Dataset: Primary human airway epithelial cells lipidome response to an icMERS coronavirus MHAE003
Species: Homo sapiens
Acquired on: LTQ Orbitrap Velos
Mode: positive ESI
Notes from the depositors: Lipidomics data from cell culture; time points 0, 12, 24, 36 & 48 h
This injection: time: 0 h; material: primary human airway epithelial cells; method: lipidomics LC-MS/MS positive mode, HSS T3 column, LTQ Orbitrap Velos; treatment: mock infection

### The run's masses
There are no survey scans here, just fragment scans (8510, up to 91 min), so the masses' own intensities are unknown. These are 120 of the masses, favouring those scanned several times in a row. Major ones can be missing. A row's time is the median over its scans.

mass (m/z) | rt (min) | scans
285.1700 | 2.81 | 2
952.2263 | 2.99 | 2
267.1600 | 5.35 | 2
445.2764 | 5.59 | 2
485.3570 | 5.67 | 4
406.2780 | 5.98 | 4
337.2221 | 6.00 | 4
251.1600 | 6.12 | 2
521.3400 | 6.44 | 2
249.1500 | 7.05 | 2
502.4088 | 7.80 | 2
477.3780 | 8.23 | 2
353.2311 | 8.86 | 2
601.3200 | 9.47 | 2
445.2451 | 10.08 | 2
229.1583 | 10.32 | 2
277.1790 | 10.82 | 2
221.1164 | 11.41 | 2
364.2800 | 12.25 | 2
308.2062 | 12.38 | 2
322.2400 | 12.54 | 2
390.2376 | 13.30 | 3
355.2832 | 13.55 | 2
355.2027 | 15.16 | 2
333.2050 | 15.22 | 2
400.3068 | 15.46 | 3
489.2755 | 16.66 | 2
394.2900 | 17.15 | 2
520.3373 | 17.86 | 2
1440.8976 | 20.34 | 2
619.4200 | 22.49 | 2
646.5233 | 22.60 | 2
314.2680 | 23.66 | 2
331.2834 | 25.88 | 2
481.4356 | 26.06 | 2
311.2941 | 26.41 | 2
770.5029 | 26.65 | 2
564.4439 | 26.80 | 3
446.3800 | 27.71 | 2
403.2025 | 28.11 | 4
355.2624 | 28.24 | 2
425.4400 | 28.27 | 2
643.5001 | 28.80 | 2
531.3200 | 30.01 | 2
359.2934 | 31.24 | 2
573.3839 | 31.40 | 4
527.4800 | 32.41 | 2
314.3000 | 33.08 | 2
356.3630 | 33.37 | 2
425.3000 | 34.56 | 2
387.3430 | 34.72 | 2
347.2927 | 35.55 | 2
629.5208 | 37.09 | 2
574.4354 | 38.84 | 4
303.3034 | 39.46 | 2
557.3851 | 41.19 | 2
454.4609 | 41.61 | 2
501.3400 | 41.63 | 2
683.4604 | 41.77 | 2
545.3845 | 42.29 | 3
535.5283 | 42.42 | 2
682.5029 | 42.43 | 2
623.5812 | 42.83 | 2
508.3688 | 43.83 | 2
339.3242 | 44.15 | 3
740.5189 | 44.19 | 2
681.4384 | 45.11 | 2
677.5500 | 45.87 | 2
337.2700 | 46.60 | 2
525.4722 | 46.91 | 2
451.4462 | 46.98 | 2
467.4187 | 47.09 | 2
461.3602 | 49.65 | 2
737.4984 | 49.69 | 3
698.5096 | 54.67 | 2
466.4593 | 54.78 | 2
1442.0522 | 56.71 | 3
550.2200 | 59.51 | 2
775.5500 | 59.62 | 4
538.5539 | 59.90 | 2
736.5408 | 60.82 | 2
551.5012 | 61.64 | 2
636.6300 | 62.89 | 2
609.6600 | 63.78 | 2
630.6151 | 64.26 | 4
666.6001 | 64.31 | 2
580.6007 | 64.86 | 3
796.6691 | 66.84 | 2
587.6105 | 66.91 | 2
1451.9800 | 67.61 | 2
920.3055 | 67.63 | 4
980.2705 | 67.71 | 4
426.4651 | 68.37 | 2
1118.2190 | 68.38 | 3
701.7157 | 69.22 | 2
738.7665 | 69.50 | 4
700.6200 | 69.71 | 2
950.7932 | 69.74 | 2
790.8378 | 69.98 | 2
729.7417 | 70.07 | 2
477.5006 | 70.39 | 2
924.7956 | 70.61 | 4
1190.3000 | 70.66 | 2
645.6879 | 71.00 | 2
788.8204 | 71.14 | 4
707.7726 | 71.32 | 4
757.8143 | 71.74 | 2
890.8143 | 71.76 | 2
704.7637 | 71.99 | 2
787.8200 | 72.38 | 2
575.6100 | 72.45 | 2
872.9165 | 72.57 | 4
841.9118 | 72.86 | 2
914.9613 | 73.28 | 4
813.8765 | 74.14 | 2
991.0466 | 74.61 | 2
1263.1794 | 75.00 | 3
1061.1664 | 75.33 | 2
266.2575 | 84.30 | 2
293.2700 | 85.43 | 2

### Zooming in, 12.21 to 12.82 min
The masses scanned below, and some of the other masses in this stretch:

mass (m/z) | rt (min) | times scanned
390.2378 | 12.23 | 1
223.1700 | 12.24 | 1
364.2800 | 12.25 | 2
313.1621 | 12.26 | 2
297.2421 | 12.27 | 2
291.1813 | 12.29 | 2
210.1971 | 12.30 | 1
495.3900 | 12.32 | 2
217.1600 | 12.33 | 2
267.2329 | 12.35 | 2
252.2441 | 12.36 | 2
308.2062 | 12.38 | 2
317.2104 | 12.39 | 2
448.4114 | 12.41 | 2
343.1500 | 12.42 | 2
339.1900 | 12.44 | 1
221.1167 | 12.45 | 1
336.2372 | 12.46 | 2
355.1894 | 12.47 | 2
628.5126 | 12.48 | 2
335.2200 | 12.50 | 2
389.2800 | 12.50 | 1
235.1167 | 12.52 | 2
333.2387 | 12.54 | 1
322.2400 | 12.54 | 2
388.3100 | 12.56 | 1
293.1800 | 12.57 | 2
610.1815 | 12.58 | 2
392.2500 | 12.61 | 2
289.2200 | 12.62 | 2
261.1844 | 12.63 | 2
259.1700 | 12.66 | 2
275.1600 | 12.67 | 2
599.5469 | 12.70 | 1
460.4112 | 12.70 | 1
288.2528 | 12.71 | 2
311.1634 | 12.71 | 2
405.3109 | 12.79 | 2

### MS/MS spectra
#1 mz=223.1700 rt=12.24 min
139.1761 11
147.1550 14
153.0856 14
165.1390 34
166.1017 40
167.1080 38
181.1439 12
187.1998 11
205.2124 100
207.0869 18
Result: Ion formula probably C14H23O2+. A better scan would help confirm this. Some main peaks are unassigned, so the spectrum may be mixed.

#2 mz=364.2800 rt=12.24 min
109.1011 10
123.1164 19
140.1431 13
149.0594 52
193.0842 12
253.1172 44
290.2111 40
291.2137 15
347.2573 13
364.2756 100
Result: By mass alone: 140.1431 C9H18N+, 123.1164 C9H15+, 109.1011 C8H13+. No confident formula. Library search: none.

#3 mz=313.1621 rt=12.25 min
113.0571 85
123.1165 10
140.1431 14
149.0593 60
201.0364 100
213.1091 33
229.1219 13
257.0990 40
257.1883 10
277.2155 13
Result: Ion formula probably C14H26NaO6+. A better scan would help confirm this. Confidence 0.75.
Structure candidates for C14H26O6 [M+Na]+, most likely first: 10% CC(C)(C)OC(=O)OCCCCOC(=O)OC(C)(C)C (in silico) | 90% not listed
Peaks: 257.0990 C10H18NaO6+ | 213.1091 C9H18NaO4+ | 201.0364 C6H10NaO6+ | 149.0593 C9H9O2+ | 123.1165 C9H15+ | 113.0571 C4H10NaO2+

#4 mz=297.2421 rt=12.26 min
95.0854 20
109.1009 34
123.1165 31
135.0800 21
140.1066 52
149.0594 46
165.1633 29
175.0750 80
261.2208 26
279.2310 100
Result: Composition C18H33O3+; not identified further. Confidence 0.98.
Peaks: 279.2310 C18H31O2+ | 261.2208 C18H29O+ | 165.1633 C12H21+ | 135.0800 C9H11O+ | 123.1165 C9H15+ | 109.1009 C8H13+ | 95.0854 C7H11+

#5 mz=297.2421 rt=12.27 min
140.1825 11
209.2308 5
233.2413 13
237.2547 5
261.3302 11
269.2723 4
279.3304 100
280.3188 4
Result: Composition C18H33O3+; not identified further. A better scan would help confirm this. Some main peaks are unassigned, so the spectrum may be mixed.

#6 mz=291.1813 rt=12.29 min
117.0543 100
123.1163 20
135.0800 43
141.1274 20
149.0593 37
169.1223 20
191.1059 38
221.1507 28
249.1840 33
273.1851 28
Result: Ion formula probably C14H27O6+. The call may need more than this one scan. Confidence 0.61.
Peaks: 191.1059 C12H15O2+ | 169.1223 C10H17O2+ | 149.0593 C9H9O2+ | 141.1274 C9H17O+ | 135.0800 C9H11O+ | 123.1163 C9H15+ | 117.0543 C5H9O3+

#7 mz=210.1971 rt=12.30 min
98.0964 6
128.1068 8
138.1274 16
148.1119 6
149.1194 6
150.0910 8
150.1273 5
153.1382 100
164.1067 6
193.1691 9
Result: Ion C12H24N3+, likely [M+H]+ of C12H23N3; structure open. Confidence 0.84.
Peaks: 193.1691 C12H21N2+ | 153.1382 C9H17N2+ | 150.1273 C10H16N+ | 138.1274 C9H16N+ | 98.0964 C6H12N+

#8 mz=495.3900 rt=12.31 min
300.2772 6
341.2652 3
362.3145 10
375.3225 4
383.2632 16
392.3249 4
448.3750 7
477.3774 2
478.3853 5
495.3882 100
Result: Ranked ion formulas (unconfirmed): C26H55O8+, score 0.40; C30H52N2NaO2+, score 0.12; C27H51N4O4+, score 0.12. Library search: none.

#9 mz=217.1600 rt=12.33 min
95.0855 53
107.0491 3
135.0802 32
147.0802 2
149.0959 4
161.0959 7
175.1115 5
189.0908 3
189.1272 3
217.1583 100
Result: Ion C15H21O+, likely [M+H]+ of C15H20O; structure open. Confidence 0.85.
Peaks: 217.1583 C15H21O+ (precursor) | 189.1272 C13H17O+ | 175.1115 C12H15O+ | 161.0959 C11H13O+ | 149.0959 C10H13O+ | 147.0802 C10H11O+ | 135.0802 C9H11O+ | 107.0491 C7H7O+ | 95.0855 C7H11+

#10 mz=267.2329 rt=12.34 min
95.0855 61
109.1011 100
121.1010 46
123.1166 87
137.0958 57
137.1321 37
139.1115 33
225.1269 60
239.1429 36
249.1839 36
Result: Ion formula probably C17H31O2+. A better scan would help confirm this. Confidence 0.73.
Peaks: 139.1115 C9H15O+ | 137.1321 C10H17+ | 137.0958 C9H13O+ | 123.1166 C9H15+ | 121.1010 C9H13+ | 109.1011 C8H13+ | 95.0855 C7H11+

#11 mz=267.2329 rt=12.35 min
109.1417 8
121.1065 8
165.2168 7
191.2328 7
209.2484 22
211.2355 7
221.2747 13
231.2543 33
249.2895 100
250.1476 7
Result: Ion formula probably C17H31O2+. A better scan would help confirm this. Some main peaks are unassigned, so the spectrum may be mixed.

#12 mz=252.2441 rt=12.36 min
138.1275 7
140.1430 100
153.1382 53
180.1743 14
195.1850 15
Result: Ion C15H30N3+, likely [M+H]+ of C15H29N3; structure open. Confidence 0.97.
Peaks: 195.1850 C12H23N2+ | 180.1743 C12H22N+ | 153.1382 C9H17N2+ | 140.1430 C9H18N+ | 138.1275 C9H16N+

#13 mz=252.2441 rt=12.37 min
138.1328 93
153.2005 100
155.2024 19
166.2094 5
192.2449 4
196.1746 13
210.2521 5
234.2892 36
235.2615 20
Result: Composition C15H30N3+; not identified further. A better scan would help confirm this. Some main peaks are unassigned, so the spectrum may be mixed.

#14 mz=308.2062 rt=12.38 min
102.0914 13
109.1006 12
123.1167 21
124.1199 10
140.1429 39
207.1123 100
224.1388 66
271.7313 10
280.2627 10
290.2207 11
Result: By mass alone: 140.1429 C9H18N+, 123.1167 C9H15+. No confident formula. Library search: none.

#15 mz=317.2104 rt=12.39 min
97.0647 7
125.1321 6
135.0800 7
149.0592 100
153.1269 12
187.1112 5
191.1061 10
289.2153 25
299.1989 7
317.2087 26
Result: Composition C20H29O3+; not identified further. Confidence 0.99.
Peaks: 317.2087 C20H29O3+ (precursor) | 299.1989 C20H27O2+ | 289.2153 C19H29O2+ | 191.1061 C12H15O2+ | 187.1112 C13H15O+ | 153.1269 C10H17O+ | 149.0592 C9H9O2+ | 135.0800 C9H11O+ | 125.1321 C9H17+ | 97.0647 C6H9O+

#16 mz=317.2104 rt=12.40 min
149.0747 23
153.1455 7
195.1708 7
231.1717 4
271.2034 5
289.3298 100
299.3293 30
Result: Composition C20H29O3+; not identified further. A better scan would help confirm this. Some main peaks are unassigned, so the spectrum may be mixed.

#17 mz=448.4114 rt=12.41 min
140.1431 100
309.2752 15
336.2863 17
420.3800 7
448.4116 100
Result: By mass alone: 140.1431 C9H18N+. Ranked ion formulas (unconfirmed): C29H54NO2+, score 0.37. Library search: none.

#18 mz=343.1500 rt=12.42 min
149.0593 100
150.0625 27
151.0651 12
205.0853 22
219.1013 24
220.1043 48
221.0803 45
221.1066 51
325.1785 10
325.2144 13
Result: Ion formula probably C16H19N6O3+. The call may need more than this one scan. Confidence 0.58.
Structure candidates for C16H18N6O3 [M+H]+, most likely first: 10% CC(=O)Nc1nc(NC2CC2)c2ncn(C3C=CC(C(=O)O)C3)c2n1 (in silico) | 90% not listed
Peaks: 221.0803 C13H9N4+ | 205.0853 C12H13O3+ | 149.0593 C9H9O2+

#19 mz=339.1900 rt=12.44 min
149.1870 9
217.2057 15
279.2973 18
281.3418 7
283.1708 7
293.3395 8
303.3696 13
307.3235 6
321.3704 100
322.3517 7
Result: Ion formula probably C20H28NaO3+. Another ion of the same compound would help confirm this. Some main peaks are unassigned, so the spectrum may be mixed.

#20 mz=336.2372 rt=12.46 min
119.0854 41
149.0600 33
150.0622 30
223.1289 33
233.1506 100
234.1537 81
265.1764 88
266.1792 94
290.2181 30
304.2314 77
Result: By mass alone: 119.0854 C9H11+. No confident formula. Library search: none.

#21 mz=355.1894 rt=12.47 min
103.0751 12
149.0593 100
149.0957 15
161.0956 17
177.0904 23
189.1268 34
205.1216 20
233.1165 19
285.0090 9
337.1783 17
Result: Composition C22H27O4+; not identified further. Confidence 1.00.
Peaks: 337.1783 C22H25O3+ | 233.1165 C14H17O3+ | 205.1216 C13H17O2+ | 189.1268 C13H17O+ | 177.0904 C11H13O2+ | 161.0956 C11H13O+ | 149.0957 C10H13O+ | 149.0593 C9H9O2+ | 103.0751 C5H11O2+

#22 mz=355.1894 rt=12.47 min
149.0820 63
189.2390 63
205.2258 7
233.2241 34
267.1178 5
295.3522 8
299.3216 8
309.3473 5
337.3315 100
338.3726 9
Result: Composition C22H27O4+; not identified further. A better scan would help confirm this. Some main peaks are unassigned, so the spectrum may be mixed.

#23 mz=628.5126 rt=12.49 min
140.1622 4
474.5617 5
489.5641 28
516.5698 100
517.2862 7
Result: Reads as inorganic or metal-containing ion. A better scan would help confirm this. Confidence 0.78.

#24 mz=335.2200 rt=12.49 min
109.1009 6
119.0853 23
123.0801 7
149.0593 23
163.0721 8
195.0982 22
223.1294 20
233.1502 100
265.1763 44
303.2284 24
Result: Ion formula probably C18H32NaO4+. The call may need more than this one scan. Confidence 0.69.
Peaks: 265.1763 C14H26NaO3+ | 233.1502 C13H22NaO2+ | 223.1294 C11H20NaO3+ | 195.0982 C9H16NaO3+ | 163.0721 C8H12NaO2+ | 149.0593 C9H9O2+ | 123.0801 C8H11O+ | 119.0853 C9H11+ | 109.1009 C8H13+

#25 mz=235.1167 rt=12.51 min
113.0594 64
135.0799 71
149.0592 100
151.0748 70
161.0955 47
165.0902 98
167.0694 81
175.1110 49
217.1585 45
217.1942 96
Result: No confident formula. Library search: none.

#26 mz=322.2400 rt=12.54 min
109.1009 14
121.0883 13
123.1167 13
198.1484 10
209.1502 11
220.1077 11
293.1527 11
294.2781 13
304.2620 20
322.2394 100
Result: By mass alone: 109.1009 C8H13+. No confident formula. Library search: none.

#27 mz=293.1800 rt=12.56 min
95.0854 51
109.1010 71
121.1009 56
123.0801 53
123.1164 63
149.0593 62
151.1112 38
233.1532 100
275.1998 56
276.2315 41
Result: No confident formula. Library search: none.

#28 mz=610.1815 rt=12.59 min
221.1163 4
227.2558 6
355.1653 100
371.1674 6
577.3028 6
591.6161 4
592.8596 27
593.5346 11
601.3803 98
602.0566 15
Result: Reads as siloxane background ion. A better scan would help confirm this. Confidence 0.93.

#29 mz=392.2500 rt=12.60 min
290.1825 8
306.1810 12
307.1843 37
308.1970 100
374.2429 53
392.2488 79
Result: Ranked ion formulas (unconfirmed): C19H35N3NaO4+, score 0.26. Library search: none.

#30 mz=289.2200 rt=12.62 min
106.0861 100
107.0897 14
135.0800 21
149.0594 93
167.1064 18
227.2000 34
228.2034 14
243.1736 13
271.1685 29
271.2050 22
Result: By mass alone: 106.0861 C4H12NO2+. No confident formula. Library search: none.

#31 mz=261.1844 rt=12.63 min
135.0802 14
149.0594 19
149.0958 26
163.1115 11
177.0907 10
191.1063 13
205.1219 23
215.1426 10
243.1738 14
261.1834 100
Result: Ion C17H25O2+, likely [M+H]+ of C17H24O2; structure open. Confidence 0.83.
Peaks: 261.1834 C17H25O2+ (precursor) | 243.1738 C17H23O+ | 215.1426 C15H19O+ | 205.1219 C13H17O2+ | 191.1063 C12H15O2+ | 177.0907 C11H13O2+ | 163.1115 C11H15O+ | 149.0958 C10H13O+ | 149.0594 C9H9O2+ | 135.0802 C9H11O+

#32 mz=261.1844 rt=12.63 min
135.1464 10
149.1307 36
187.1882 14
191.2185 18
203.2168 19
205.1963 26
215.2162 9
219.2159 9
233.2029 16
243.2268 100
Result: Composition C17H25O2+; not identified further. A better scan would help confirm this. Some main peaks are unassigned, so the spectrum may be mixed.

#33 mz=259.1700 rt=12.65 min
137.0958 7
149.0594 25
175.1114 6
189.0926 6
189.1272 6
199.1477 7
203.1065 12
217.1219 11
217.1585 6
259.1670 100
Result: Ranked ion formulas (unconfirmed): C17H23O2+, score 0.60. Under C17H23O2+: assigned product ions: 217.1585 C15H21O+, 217.1219 C14H17O2+, 203.1065 C13H15O2+, 199.1477 C15H19+, 189.1272 C13H17O+, 175.1114 C12H15O+, 149.0594 C9H9O2+, 137.0958 C9H13O+. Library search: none.

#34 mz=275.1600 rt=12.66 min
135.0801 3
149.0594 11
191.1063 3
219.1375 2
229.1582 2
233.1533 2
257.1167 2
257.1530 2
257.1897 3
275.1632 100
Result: No confident formula. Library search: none.

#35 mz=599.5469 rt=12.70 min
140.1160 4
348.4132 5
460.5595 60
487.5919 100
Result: Composition C35H67N8+; not identified further. A better scan would help confirm this. Some main peaks are unassigned, so the spectrum may be mixed.

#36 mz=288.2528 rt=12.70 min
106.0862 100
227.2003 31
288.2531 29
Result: [M+H]+ of C16H33NO3; probably Lauryl diethanolamide, CCCCCCCCCCCC(=O)N(CCO)CCO or a near isomer. Confidence 0.87.
Peaks: 288.2531 C16H34NO3+ (precursor) | 227.2003 C14H27O2+ | 106.0862 C4H12NO2+

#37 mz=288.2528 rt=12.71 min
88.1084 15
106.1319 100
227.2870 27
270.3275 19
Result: Ion formula probably C16H34NO3+. Some main peaks are unassigned, so the spectrum may be mixed.

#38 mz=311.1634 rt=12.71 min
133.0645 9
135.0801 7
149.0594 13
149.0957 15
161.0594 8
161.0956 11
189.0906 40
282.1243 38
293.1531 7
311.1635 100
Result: Composition C20H23O3+; not identified further. Confidence 1.00.
Peaks: 311.1635 C20H23O3+ (precursor) | 293.1531 C20H21O2+ | 282.1243 C18H18O3+• | 189.0906 C12H13O2+ | 161.0956 C11H13O+ | 161.0594 C10H9O2+ | 149.0957 C10H13O+ | 149.0594 C9H9O2+ | 135.0801 C9H11O+ | 133.0645 C9H9O+

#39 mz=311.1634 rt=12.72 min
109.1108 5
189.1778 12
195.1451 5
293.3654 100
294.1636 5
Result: Composition C20H23O3+; not identified further. A better scan would help confirm this. Some main peaks are unassigned, so the spectrum may be mixed.

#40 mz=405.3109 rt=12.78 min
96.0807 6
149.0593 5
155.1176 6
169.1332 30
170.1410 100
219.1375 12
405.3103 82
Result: By mass alone: 96.0807 C6H10N+. Ranked ion formulas (unconfirmed): C24H41N2O3+, score 0.37. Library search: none.

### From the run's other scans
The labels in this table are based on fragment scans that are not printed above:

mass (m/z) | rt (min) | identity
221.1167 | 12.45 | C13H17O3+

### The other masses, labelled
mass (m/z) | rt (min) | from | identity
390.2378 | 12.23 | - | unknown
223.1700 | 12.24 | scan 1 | tentatively C14H23O2+ (the spectrum may be mixed)
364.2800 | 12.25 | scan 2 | unknown
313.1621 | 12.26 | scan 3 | tentatively C14H26NaO6+
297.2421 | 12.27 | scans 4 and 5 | C18H33O3+
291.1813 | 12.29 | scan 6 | tentatively C14H27O6+
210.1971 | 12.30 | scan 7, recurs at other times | probably C12H23N3 [M+H]+ (perhaps background, or a peak's tail)
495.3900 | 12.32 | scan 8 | unknown
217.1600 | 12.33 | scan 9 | probably C15H20O [M+H]+
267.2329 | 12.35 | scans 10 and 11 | tentatively C17H31O2+
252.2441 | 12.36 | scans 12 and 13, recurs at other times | probably C15H29N3 [M+H]+ (perhaps background, or a peak's tail)
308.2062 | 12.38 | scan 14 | unknown
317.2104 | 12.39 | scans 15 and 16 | C20H29O3+
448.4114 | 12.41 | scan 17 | unknown
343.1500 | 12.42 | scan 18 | tentatively C16H19N6O3+
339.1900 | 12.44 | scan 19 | tentatively C20H28NaO3+ (the spectrum may be mixed)
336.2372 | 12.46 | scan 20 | unknown
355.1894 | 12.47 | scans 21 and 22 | C22H27O4+
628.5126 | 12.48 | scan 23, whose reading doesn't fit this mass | unknown
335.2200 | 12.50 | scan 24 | tentatively C18H32NaO4+
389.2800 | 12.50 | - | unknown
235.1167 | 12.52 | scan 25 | unknown
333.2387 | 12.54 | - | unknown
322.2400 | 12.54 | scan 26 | unknown
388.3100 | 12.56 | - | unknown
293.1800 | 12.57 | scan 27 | unknown
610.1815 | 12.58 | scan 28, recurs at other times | probably a siloxane background ion (perhaps background, or a peak's tail)
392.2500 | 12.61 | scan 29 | unknown
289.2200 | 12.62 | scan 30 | unknown
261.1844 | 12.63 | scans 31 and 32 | probably C17H24O2 [M+H]+
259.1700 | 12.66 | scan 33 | unknown
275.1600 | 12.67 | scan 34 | unknown
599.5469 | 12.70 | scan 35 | probably C35H67N8+ (the spectrum may be mixed)
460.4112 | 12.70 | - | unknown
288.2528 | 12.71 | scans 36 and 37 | likely Lauryl diethanolamide or an isomer, C16H33NO3 [M+H]+, usually a lab contaminant
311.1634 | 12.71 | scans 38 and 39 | C20H23O3+
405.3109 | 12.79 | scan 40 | unknown